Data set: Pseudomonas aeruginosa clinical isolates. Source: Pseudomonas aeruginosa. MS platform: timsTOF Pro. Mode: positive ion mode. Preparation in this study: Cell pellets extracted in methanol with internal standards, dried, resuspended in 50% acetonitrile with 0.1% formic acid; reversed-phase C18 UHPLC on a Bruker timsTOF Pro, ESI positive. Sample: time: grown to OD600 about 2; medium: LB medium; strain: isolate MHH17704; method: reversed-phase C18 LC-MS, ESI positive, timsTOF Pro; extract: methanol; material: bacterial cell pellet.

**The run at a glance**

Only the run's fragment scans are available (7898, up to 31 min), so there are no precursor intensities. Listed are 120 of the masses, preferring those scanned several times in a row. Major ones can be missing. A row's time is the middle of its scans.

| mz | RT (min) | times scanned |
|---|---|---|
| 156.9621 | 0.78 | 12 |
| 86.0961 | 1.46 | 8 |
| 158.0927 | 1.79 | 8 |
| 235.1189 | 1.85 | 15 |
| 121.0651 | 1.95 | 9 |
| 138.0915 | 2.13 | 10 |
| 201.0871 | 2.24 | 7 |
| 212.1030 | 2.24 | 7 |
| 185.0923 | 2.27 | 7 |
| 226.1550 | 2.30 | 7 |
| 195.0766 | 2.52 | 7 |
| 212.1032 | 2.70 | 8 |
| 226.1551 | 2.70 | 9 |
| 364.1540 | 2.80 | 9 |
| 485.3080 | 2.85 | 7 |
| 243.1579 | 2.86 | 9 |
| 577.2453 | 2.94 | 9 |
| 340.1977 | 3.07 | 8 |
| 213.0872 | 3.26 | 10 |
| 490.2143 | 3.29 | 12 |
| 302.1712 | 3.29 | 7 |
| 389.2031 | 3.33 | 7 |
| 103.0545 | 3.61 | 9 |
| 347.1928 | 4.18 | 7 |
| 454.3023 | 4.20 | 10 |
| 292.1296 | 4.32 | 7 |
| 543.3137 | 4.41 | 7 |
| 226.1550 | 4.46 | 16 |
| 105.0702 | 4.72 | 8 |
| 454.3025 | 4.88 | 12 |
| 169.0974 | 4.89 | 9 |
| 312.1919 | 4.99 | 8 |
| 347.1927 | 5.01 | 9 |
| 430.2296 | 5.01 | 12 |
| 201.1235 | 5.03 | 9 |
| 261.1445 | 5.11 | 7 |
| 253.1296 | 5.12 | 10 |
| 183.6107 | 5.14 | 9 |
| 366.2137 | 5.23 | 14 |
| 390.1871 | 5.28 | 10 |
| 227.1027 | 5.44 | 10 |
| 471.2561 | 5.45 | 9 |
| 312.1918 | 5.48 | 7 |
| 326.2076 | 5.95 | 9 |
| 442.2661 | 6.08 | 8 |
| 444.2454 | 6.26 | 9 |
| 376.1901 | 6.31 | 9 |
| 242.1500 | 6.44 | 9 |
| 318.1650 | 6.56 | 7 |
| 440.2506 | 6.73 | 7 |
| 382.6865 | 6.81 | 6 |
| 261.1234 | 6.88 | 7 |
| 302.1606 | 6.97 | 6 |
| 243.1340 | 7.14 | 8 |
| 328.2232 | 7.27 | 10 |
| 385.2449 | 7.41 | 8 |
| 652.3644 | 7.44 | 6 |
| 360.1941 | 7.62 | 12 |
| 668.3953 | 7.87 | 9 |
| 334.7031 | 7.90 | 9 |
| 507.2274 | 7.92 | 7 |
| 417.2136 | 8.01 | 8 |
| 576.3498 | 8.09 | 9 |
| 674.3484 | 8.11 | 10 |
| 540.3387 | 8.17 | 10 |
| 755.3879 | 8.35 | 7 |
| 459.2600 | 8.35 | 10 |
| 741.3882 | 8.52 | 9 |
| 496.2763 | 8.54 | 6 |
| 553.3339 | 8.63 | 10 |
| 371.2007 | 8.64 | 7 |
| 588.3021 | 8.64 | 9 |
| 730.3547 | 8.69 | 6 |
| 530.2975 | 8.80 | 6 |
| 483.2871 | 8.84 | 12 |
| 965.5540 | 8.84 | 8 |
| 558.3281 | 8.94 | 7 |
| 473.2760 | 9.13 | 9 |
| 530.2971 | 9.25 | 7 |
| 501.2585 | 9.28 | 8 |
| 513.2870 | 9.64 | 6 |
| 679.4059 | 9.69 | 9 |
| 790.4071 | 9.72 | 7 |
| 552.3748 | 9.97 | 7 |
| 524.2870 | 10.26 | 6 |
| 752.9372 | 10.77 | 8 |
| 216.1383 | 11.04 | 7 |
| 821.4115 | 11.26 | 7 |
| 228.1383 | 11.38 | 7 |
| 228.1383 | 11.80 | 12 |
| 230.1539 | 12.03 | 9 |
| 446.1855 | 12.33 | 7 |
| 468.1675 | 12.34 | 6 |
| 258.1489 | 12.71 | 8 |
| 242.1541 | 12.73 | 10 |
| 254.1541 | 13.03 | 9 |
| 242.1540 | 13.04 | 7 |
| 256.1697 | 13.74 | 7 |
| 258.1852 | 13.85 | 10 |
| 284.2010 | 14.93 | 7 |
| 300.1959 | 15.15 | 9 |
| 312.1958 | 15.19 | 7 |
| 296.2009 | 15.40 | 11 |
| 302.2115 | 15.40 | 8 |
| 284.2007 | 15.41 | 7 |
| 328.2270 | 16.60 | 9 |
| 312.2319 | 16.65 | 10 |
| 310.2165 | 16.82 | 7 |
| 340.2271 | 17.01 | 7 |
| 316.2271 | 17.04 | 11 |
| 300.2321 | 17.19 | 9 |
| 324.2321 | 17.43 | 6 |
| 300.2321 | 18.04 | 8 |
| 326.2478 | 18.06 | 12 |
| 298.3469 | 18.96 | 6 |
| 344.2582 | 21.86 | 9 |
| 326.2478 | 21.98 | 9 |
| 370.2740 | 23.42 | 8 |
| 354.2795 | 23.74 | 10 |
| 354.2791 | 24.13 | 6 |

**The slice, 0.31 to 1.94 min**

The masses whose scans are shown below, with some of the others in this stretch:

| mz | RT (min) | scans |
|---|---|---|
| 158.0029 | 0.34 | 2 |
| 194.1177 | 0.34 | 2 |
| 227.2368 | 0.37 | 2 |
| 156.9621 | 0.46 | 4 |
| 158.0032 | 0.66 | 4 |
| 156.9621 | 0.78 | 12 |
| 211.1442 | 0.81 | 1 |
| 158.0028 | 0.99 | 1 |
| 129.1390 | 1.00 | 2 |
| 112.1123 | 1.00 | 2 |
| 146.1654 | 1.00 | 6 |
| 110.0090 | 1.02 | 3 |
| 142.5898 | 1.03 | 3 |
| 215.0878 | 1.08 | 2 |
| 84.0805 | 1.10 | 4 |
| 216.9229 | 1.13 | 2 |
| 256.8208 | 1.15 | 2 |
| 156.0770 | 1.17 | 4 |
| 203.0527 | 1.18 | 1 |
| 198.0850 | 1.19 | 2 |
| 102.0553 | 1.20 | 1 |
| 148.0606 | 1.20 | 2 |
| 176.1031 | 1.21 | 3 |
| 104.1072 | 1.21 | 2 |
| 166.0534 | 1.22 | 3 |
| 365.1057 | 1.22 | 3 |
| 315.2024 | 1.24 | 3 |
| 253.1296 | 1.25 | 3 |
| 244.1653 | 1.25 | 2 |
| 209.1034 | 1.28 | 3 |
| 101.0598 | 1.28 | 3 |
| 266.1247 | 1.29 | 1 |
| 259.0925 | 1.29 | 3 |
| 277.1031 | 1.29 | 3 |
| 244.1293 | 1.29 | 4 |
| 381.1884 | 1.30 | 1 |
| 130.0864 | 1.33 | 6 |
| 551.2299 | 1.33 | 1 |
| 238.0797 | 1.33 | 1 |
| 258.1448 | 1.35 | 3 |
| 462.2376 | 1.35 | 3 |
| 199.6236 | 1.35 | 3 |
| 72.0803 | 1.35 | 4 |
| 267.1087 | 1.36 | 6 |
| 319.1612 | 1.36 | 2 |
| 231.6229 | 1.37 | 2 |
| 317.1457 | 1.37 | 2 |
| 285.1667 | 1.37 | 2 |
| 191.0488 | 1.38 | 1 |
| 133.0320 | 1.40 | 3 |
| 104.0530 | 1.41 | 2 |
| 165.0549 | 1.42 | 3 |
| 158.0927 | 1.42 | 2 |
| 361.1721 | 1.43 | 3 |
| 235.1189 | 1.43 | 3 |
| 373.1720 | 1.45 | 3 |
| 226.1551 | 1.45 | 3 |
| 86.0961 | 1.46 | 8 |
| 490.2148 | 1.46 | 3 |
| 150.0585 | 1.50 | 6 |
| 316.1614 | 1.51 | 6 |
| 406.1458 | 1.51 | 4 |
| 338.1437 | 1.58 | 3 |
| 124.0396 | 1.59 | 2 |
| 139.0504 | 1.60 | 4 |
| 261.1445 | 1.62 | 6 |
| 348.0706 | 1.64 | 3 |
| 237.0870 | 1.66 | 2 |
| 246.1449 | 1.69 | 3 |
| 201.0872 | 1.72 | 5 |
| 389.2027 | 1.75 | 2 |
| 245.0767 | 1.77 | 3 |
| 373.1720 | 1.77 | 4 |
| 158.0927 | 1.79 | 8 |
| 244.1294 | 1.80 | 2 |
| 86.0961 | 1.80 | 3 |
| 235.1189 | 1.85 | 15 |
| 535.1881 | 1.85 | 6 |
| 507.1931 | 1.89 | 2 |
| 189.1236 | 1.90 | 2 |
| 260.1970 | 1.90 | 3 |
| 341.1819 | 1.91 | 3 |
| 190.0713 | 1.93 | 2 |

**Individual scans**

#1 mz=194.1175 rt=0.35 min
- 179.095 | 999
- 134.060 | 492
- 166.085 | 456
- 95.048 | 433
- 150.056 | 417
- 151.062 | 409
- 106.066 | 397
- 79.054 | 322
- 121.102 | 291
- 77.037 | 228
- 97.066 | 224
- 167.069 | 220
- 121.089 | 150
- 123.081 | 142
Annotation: Fragment formulas: 150.056 C8H8NO2+, 134.060 C8H8NO+, 123.081 C8H11O+, 106.066 C7H8N+, 79.054 C6H7+. C11H16NO2+; most likely C11H15NO2 as [M+H]+. No structure assigned.
Chance of each structure for C11H15NO2 [M+H]+:
- Ethyl 4-(dimethylamino)benzoate, CCOC(=O)c1ccc(N(C)C)cc1 (0.31)
- not listed (0.69)

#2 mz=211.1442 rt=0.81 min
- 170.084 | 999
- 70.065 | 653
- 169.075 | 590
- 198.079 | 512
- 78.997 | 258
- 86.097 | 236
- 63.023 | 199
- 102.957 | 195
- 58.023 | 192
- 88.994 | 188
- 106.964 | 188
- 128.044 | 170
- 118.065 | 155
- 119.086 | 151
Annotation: Assigned ions: 86.097 C5H12N+, 70.065 C4H8N+. Best ion formula, uncertain: C11H19N2O2+. Much of the strong signal is not assigned to this ion.

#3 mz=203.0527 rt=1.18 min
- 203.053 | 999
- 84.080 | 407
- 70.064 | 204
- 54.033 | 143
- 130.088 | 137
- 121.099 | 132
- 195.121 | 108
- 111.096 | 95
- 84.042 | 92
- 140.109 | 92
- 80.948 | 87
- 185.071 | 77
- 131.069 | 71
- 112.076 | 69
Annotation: No confident match or formula.

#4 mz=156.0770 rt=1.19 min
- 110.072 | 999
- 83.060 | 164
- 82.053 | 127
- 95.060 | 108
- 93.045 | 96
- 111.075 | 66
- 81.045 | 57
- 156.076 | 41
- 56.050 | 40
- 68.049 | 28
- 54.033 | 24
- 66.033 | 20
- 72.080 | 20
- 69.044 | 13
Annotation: Losses: CH2O2 (formic acid (or H2O + CO)) to 110.072. Characteristic ions: 110.072 histidine immonium. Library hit: histidine; C6H9N3O2; [M+H]+; NC(Cc1c[nH]cn1)C(=O)O. (Organic acids and derivatives > Carboxylic acids and derivatives)

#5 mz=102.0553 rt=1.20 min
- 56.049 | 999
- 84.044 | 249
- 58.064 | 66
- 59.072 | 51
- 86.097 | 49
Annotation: The ion is C4H8NO2+. Another ion of the same compound would help confirm this.

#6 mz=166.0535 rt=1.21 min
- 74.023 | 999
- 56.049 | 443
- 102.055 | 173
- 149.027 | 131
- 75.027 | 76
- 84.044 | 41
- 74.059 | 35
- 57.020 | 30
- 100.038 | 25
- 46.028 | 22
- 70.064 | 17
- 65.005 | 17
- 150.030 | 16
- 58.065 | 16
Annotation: Level 2: Methionine sulfoxide | C5H11NO3S | [M+H]+ | CS(=O)CCC(N)C(=O)O. Class: Organic acids and derivatives / Carboxylic acids and derivatives.

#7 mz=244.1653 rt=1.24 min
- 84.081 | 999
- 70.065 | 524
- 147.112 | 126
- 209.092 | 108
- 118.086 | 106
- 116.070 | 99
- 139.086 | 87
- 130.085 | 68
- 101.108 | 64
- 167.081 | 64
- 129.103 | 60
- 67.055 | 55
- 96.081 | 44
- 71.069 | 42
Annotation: The ion is C11H22N3O3+. Class: Carboxylic acids and derivatives. May be an in-source fragment.

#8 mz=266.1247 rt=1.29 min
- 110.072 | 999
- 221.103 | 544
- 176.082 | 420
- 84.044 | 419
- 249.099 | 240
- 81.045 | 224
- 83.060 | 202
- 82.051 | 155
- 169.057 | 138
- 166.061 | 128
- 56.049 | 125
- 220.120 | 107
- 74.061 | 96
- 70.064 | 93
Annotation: C11H16N5O3+; most likely C11H15N5O3 as [M+H]+. No structure assigned. Class: Carboxylic acids and derivatives.
Chance of each structure:
- NC(=O)CCC1NC(=O)C(Cc2cnc[nH]2)NC1=O as [M+H]+ (in silico) (0.16)
- NC(=O)C(Cc1cnc[nH]1)NC(=O)C1CCC(=O)N1 as [M+H]+ (0.06)
- glutaminylhistidine, NC(=O)CCC(N)C(=O)NC(Cc1cnc[nH]1)C(=O)O as [M+H-H2O]+ (0.03)
- not listed (0.75)

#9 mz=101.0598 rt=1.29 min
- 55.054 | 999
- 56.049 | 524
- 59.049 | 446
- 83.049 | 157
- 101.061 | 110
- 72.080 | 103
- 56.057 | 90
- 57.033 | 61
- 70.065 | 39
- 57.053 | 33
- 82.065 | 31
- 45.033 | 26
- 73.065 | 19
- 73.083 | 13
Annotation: C5H9O2+; most likely C5H8O2 as [M+H]+. No structure assigned.
Chance of each structure for C5H8O2 [M+H]+:
- 5-valerolactone, O=C1CCCCO1 (0.49)
- 4-pentenoic acid, C=CCCC(=O)O (0.05)
- Gamma-Valerolactone, CC1CCC(=O)O1 (0.05)
- Glutaraldehyde, O=CCCCC=O (0.03)
- not listed (0.38)

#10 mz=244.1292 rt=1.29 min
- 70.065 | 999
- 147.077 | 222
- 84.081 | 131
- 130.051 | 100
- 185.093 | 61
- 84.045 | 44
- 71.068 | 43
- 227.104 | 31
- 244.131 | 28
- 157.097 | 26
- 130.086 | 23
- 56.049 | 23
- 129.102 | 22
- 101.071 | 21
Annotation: The ion is C10H18N3O4+. Class: Carboxylic acids and derivatives. May be an in-source fragment.

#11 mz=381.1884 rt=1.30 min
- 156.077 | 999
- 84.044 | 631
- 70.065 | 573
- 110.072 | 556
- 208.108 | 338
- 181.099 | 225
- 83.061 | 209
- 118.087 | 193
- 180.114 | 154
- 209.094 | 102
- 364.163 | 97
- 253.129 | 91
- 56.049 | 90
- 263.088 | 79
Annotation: C16H25N6O5+; most likely C16H24N6O5 as [M+H]+. No structure assigned. Class: Polypeptides.
Chance of each structure for C16H24N6O5 [M+H]+:
- NC(=O)CCC(N)C(=O)N1CCCC1C(=O)NC(Cc1cnc[nH]1)C(=O)O (0.48)
- not listed (0.52)

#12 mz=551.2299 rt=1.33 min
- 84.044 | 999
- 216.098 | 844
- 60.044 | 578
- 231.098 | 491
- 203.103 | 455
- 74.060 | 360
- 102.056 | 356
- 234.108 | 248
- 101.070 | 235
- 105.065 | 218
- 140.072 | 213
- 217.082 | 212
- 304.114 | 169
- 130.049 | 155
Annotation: C20H35N6O12+; most likely C20H34N6O12 as [M+H]+. No structure assigned. Class: Carboxylic acids and derivatives.
Chance of each structure for C20H34N6O12 [M+H]+:
- CC(O)C(N)C(=O)NC(CCC(=O)O)C(=O)NC(CO)C(=O)NC(CCC(N)=O)C(=O)NC(CO)C(=O)O (in silico) (0.11)
- not listed (0.89)

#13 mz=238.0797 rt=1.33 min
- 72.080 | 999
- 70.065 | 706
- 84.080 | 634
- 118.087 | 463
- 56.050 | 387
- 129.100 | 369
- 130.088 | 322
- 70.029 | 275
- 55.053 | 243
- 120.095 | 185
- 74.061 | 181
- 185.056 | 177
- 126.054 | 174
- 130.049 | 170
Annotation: The ion is C8H13N3NaO4+. Another ion of the same compound would help confirm this.

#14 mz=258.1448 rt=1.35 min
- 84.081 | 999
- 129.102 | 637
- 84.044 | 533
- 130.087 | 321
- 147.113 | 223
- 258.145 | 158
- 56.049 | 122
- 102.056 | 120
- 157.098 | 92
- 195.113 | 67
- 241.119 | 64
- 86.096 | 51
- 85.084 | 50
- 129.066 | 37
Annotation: Assigned product ions: 130.087 C6H12NO2+, 129.102 C6H13N2O+, 84.081 C5H10N+, 84.044 C4H6NO+. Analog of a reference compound (NC(CCCCNC(=O)CCC(N)C(=O)O)C(=O)O); mass difference -18.0106, -H2O. Ion formula C11H20N3O4+. The formula is firmer than the structure.

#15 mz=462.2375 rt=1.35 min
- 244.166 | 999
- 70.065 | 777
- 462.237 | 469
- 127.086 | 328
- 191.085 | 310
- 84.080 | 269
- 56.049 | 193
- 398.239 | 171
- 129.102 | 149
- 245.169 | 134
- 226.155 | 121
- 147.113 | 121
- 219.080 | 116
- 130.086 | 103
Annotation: C19H36N5O6S+; most likely C19H35N5O6S as [M+H]+. No structure assigned. Class: Polypeptides.
Chance of each structure for C19H35N5O6S [M+H]+:
- CC(NC(=O)C(N)CCS(C)=O)C(=O)N1CCCC1C(=O)NC(CCCCN)C(=O)O (in silico) (0.13)
- not listed (0.87)

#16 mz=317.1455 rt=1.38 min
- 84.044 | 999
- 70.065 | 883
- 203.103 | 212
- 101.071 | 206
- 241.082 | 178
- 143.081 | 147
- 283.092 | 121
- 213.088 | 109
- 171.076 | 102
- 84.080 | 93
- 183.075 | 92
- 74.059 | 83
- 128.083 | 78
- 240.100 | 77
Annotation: Fragments with one fitting formula: 143.081 C6H11N2O2+, 101.071 C4H9N2O+, 70.065 C4H8N+. Commonly read as 70.065 (proline immonium), though other structures fit.

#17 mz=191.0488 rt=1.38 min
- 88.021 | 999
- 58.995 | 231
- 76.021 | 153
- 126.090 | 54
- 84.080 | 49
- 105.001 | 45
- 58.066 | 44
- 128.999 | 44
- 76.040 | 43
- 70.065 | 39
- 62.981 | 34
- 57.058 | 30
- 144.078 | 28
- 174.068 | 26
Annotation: Assigned ions: 88.021 C3H6NS+, 76.021 C2H6NS+, 58.995 C2H3S+. C6H11N2O3S+; most likely C6H10N2O3S as [M+H]+. No structure assigned. Class: Carboxylic acids and derivatives.
Chance of each structure for C6H10N2O3S [M+H]+:
- 2-[[(4R)-1,3-thiazolidine-4-carbonyl]amino]acetic acid, O=C(O)CNC(=O)C1CSCN1 (in silico) (0.22)
- not listed (0.78)

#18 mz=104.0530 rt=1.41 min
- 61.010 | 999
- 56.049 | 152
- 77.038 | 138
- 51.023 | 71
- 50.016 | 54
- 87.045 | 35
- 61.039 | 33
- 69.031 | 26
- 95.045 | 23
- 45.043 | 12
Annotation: The ion is C4H10NS+. May be an in-source fragment.

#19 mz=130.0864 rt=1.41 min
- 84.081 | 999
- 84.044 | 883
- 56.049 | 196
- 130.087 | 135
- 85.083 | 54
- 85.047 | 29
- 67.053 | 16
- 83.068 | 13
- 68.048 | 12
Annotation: Fragment formulas: 84.081 C5H10N+, 84.044 C4H6NO+. The ion is C6H12NO2+. Class: Carboxylic acids and derivatives.

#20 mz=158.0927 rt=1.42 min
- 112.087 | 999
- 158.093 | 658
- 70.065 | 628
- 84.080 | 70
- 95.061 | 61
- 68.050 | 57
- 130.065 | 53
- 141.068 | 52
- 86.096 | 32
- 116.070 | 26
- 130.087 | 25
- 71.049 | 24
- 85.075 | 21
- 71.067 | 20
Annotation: Fragment formulas: 112.087 C5H10N3+, 70.065 C4H8N+. The ion is C6H12N3O2+. Class: Carboxylic acids and derivatives. May be an in-source fragment.

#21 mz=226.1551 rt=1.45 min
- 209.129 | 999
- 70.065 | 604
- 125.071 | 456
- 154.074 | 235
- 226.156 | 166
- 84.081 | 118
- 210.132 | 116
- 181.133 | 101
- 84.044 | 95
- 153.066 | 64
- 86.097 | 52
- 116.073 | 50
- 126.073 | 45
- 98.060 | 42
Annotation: Assigned product ions: 209.129 C11H17N2O2+, 125.071 C6H9N2O+, 70.065 C4H8N+. C11H20N3O2+; most likely C11H19N3O2 as [M+H]+. No structure assigned. Class: Carboxylic acids and derivatives.

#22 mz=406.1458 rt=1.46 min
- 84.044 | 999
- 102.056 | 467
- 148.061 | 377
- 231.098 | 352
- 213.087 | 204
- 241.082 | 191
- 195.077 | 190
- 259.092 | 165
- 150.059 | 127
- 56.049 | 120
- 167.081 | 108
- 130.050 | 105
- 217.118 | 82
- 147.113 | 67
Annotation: C15H24N3O10+; most likely C15H23N3O10 as [M+H]+. No structure assigned.
Chance of each structure for C15H23N3O10 [M+H]+:
- H-Glu-Glu-Glu-OH, NC(CCC(=O)O)C(=O)NC(CCC(=O)O)C(=O)NC(CCC(=O)O)C(=O)O (0.49)
- NC(CCC(=O)O)C(=O)OC(=O)CCC(N)C(=O)OC(=O)C(N)CCC(=O)O (0.03)
- not listed (0.48)

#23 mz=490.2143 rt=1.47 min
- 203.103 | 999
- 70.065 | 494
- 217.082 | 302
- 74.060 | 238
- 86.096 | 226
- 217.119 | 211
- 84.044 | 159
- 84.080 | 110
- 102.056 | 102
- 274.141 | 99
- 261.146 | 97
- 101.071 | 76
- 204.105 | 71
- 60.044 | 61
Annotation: C19H32N5O10+; most likely C19H31N5O10 as [M+H]+. No structure assigned. Class: Polypeptides.

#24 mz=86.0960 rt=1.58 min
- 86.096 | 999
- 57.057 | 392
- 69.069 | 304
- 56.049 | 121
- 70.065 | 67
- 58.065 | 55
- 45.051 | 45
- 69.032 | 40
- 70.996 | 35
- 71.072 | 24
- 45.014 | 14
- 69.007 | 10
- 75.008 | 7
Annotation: The ion is C5H12N+. May be an in-source fragment.

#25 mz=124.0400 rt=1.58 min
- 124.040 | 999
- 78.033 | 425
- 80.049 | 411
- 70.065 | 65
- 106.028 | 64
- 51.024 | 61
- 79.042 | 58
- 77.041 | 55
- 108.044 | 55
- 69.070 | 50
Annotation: Fragments with one fitting formula: 108.044 C6H6NO+.

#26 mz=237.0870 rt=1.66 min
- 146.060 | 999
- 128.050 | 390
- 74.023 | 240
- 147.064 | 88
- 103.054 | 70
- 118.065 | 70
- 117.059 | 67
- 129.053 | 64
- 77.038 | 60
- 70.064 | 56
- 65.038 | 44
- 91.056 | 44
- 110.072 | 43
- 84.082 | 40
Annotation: C11H13N2O4+; most likely C11H12N2O4 as [M+H]+. No structure assigned.
Chance of each structure for C11H12N2O4 [M+H]+:
- 3-(3-hydroxy-2-oxo-2,3-dihydro-1H-indol-3-yl)-alanine, NC(CC1(O)C(=O)Nc2ccccc21)C(=O)O (0.19)
- O=C(O)C1CC2c3ccccc3N(O)C2(O)N1 (0.09)
- O=C(O)C1CC2(O)c3cccc(O)c3NC2N1 (0.05)
- 2-amino-3-[(3S)-3-hydroperoxyindol-3-yl]propanoic acid, NC(CC1(OO)C=Nc2ccccc21)C(=O)O (0.05)
- 2-amino-3-(1-hydroxy-2-oxo-3H-indol-3-yl)propanoic acid, NC(CC1C(=O)N(O)c2ccccc21)C(=O)O (0.05)
- not listed (0.57)

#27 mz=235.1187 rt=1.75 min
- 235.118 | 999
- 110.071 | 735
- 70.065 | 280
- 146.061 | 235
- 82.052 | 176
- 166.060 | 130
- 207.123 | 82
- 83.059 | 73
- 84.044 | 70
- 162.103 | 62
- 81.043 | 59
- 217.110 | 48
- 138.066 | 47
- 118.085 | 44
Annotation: The ion is C11H15N4O2+. Class: Carboxylic acids and derivatives.

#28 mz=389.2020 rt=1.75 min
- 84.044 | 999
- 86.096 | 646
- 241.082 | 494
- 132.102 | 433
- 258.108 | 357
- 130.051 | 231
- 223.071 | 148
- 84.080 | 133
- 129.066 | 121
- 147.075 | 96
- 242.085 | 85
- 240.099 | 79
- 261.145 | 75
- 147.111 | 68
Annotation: C16H29N4O7+; most likely C16H28N4O7 as [M+H]+. No structure assigned.
Chance of each structure for C16H28N4O7 [M+H]+:
- Glu-Gln-Leu, CC(C)CC(NC(=O)C(CCC(N)=O)NC(=O)C(N)CCC(=O)O)C(=O)O (0.13)
- not listed (0.87)

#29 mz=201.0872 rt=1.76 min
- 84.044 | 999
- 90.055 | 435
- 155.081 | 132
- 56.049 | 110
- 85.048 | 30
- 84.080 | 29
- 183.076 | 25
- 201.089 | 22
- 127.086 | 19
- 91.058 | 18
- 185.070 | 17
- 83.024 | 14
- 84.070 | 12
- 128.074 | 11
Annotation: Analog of Pyroglutamylglycine (O=C(O)CNC(=O)C1CCC(=O)N1); mass difference +14.0157, +CH2. That gives C8H12N2O4 ([M+H]+). The link is tentative.

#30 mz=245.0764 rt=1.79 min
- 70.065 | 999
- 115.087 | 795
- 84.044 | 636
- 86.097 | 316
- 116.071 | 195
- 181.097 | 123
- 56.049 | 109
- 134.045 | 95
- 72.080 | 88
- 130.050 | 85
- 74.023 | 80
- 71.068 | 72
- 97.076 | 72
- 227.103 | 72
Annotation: Assigned product ions: 115.087 C5H11N2O+, 70.065 C4H8N+. [M+H]+ of C9H12N2O6; a weak lead is PyroGlu-Asp, O=C(O)CC(NC(=O)C1CCC(=O)N1)C(=O)O or something close to it.
Chance of each structure:
- PyroGlu-Asp, O=C(O)CC(NC(=O)C1CCC(=O)N1)C(=O)O as [M+H]+ (0.37)
- NC(CCC(=O)O)C(=O)NC(CC(=O)O)C(=O)O as [M+H-H2O]+ (0.06)
- not listed (0.57)

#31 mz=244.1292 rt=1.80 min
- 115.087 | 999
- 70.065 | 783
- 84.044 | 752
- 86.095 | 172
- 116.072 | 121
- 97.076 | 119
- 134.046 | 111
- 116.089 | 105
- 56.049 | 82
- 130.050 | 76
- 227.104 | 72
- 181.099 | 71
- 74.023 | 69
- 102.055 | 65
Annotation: The ion is C10H18N3O4+. Class: Carboxylic acids and derivatives.

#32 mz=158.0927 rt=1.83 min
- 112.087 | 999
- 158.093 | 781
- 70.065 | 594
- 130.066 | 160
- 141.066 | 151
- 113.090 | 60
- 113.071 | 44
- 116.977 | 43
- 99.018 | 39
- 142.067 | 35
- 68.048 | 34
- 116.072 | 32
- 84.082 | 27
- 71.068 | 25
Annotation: The ion is C6H12N3O2+. Class: Carboxylic acids and derivatives. May be an in-source fragment.

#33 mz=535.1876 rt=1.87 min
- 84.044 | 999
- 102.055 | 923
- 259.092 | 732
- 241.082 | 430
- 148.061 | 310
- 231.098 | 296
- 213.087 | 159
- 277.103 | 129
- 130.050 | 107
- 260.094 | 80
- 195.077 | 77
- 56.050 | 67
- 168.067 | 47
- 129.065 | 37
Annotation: C20H31N4O13+; most likely C20H30N4O13 as [M+H]+. No structure assigned.
Chance of each structure for C20H30N4O13 [M+H]+:
- NC(CCC(=O)O)C(=O)NC(CCC(=O)O)C(=O)NC(CCC(=O)O)C(=O)NC(CCC(=O)O)C(=O)O (in silico) (0.12)
- NC(CCC(=O)NC(CCC(=O)O)C(=O)NC(CCC(=O)NC(CCC(=O)O)C(=O)O)C(=O)O)C(=O)O (0.06)
- NC(CCC(=O)O)C(=O)NC(CCC(=O)NC(CCC(=O)NC(CCC(=O)O)C(=O)O)C(=O)O)C(=O)O (0.03)
- not listed (0.79)

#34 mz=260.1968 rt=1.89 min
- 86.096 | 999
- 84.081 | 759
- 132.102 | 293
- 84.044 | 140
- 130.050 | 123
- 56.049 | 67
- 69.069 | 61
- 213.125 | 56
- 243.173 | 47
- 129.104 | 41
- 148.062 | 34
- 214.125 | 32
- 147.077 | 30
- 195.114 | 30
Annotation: C12H26N3O3+; most likely C12H25N3O3 as [M+H]+. No structure assigned. Class: Carboxylic acids and derivatives.

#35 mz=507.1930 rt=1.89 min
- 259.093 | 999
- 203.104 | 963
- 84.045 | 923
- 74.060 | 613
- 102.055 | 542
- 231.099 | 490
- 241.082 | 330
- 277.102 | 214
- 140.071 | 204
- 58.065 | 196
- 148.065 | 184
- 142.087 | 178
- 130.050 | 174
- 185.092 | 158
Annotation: C19H31N4O12+; most likely C19H30N4O12 as [M+H]+. No structure assigned. Class: Polypeptides.
Chance of each structure for C19H30N4O12 [M+H]+:
- CC(O)C(N)C(=O)NC(CCC(=O)O)C(=O)NC(CCC(=O)O)C(=O)NC(CCC(=O)O)C(=O)O (in silico) (0.11)
- not listed (0.89)

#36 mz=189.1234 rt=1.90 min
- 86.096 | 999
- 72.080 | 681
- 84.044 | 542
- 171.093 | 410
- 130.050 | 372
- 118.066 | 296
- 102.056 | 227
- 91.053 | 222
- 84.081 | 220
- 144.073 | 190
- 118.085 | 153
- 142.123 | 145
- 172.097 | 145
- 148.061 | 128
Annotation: Assigned product ions: 86.096 C5H12N+, 84.044 C4H6NO+, 72.080 C4H10N+. C8H17N2O3+; most likely C8H16N2O3 as [M+H]+. No structure assigned.

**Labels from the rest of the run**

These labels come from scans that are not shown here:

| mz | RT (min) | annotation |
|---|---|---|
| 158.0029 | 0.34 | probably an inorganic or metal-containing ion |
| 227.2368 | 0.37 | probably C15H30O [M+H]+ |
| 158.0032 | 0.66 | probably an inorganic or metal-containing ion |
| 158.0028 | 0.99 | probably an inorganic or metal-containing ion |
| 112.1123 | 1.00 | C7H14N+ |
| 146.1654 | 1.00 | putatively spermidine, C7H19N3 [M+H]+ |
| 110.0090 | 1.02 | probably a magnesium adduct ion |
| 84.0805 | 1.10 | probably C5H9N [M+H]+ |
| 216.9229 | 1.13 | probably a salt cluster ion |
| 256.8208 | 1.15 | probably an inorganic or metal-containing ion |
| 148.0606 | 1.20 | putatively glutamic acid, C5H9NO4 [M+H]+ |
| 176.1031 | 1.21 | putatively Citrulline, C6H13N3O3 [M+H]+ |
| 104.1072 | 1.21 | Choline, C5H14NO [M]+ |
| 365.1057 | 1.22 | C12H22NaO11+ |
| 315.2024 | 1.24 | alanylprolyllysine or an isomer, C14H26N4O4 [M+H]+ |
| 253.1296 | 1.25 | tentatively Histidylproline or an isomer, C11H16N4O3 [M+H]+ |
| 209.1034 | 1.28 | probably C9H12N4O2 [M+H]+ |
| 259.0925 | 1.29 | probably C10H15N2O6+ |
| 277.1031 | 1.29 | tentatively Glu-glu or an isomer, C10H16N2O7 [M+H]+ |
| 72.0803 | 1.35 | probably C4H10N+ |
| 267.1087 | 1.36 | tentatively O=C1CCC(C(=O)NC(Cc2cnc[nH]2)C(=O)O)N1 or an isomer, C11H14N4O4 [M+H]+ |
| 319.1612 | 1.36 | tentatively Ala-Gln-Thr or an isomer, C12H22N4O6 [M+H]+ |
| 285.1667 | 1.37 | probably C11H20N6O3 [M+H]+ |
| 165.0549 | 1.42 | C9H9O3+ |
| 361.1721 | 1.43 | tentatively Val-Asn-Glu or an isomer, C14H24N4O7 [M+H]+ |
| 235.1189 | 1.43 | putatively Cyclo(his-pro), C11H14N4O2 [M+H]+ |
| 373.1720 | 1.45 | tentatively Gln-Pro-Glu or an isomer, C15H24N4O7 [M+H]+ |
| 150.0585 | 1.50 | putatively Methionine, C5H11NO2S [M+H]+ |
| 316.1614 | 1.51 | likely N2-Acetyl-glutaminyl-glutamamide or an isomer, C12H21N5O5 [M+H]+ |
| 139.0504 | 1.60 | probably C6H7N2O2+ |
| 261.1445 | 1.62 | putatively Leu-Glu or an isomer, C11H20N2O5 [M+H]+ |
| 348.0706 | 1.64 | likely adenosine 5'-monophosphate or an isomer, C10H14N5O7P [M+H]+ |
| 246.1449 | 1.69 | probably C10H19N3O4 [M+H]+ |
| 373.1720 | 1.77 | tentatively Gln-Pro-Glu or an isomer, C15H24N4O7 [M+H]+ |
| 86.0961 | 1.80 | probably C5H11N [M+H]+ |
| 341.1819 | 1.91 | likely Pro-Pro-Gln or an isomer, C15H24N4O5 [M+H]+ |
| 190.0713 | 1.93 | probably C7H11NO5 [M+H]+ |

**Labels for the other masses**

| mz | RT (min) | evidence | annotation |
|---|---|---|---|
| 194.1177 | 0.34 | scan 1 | probably C11H15NO2 [M+H]+ |
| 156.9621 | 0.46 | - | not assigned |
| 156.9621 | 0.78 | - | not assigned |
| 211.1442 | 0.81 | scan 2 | tentatively C11H19N2O2+ (the spectrum may be mixed) |
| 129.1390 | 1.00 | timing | probably [M+H-NH3]+ of the molecule that gives 146.1654 (putatively spermidine) |
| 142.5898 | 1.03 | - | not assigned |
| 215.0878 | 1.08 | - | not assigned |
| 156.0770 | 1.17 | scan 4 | putatively histidine, C6H9N3O2 [M+H]+ |
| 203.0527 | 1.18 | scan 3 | not assigned |
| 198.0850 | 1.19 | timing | probably [M+Na]+ of the molecule that gives 176.1031 (putatively Citrulline) |
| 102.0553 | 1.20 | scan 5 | probably C4H8NO2+ |
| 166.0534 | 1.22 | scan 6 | putatively Methionine sulfoxide, C5H11NO3S [M+H]+ |
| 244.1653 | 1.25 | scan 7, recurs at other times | C11H22N3O3+ (perhaps background, or a peak's tail) |
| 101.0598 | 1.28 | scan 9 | probably C5H8O2 [M+H]+ |
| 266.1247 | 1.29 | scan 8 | probably C11H15N5O3 [M+H]+ |
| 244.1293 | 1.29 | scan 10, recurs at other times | C10H18N3O4+ (perhaps background, or a peak's tail) |
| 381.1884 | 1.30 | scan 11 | probably C16H24N6O5 [M+H]+ |
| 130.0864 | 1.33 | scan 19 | C6H12NO2+ |
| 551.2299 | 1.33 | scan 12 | probably C20H34N6O12 [M+H]+ |
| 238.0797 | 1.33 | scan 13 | probably C8H13N3NaO4+ |
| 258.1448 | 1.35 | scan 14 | C11H20N3O4+ |
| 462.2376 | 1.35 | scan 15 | probably C19H35N5O6S [M+H]+ |
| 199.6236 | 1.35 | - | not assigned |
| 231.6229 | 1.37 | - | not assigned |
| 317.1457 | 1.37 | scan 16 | not assigned |
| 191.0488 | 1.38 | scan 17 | probably C6H10N2O3S [M+H]+ |
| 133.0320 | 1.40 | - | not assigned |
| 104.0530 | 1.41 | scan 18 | C4H10NS+ |
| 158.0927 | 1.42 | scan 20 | C6H12N3O2+ |
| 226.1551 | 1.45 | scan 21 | probably C11H19N3O2 [M+H]+ |
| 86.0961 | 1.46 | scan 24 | C5H12N+ |
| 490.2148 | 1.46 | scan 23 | probably C19H31N5O10 [M+H]+ |
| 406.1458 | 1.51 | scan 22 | probably C15H23N3O10 [M+H]+ |
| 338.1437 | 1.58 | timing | probably [M+Na]+ of the molecule that gives 316.1614 (likely N2-Acetyl-glutaminyl-glutamamide or an isomer) |
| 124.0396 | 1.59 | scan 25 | not assigned |
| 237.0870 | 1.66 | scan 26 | probably C11H12N2O4 [M+H]+ |
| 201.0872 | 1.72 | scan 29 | probably C8H12N2O4 [M+H]+ |
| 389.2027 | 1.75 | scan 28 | probably C16H28N4O7 [M+H]+ |
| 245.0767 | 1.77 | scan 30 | tentatively PyroGlu-Asp or an isomer, C9H12N2O6 [M+H]+ |
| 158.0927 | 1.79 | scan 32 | C6H12N3O2+ |
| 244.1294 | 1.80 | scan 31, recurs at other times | C10H18N3O4+ (perhaps background, or a peak's tail) |
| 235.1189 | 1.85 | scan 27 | C11H15N4O2+ |
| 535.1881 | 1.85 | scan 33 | probably C20H30N4O13 [M+H]+ |
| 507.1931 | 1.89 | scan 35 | probably C19H30N4O12 [M+H]+ |
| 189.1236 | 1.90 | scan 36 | probably C8H16N2O3 [M+H]+ |
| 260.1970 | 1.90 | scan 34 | probably C12H25N3O3 [M+H]+ |

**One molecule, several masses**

- At 1.00 min, 2 masses probably come from one molecule, putatively spermidine (C7H19N3): 146.1654 [M+H]+ and 129.1390 [M+H-NH3]+.
- At 1.21 min, 2 masses probably come from one molecule, putatively Citrulline (C6H13N3O3): 176.1031 [M+H]+ and 198.0850 [M+Na]+.
- At 1.51 min, 2 masses probably come from one molecule, likely N2-Acetyl-glutaminyl-glutamamide or an isomer (C12H21N5O5): 316.1614 [M+H]+ and 338.1437 [M+Na]+.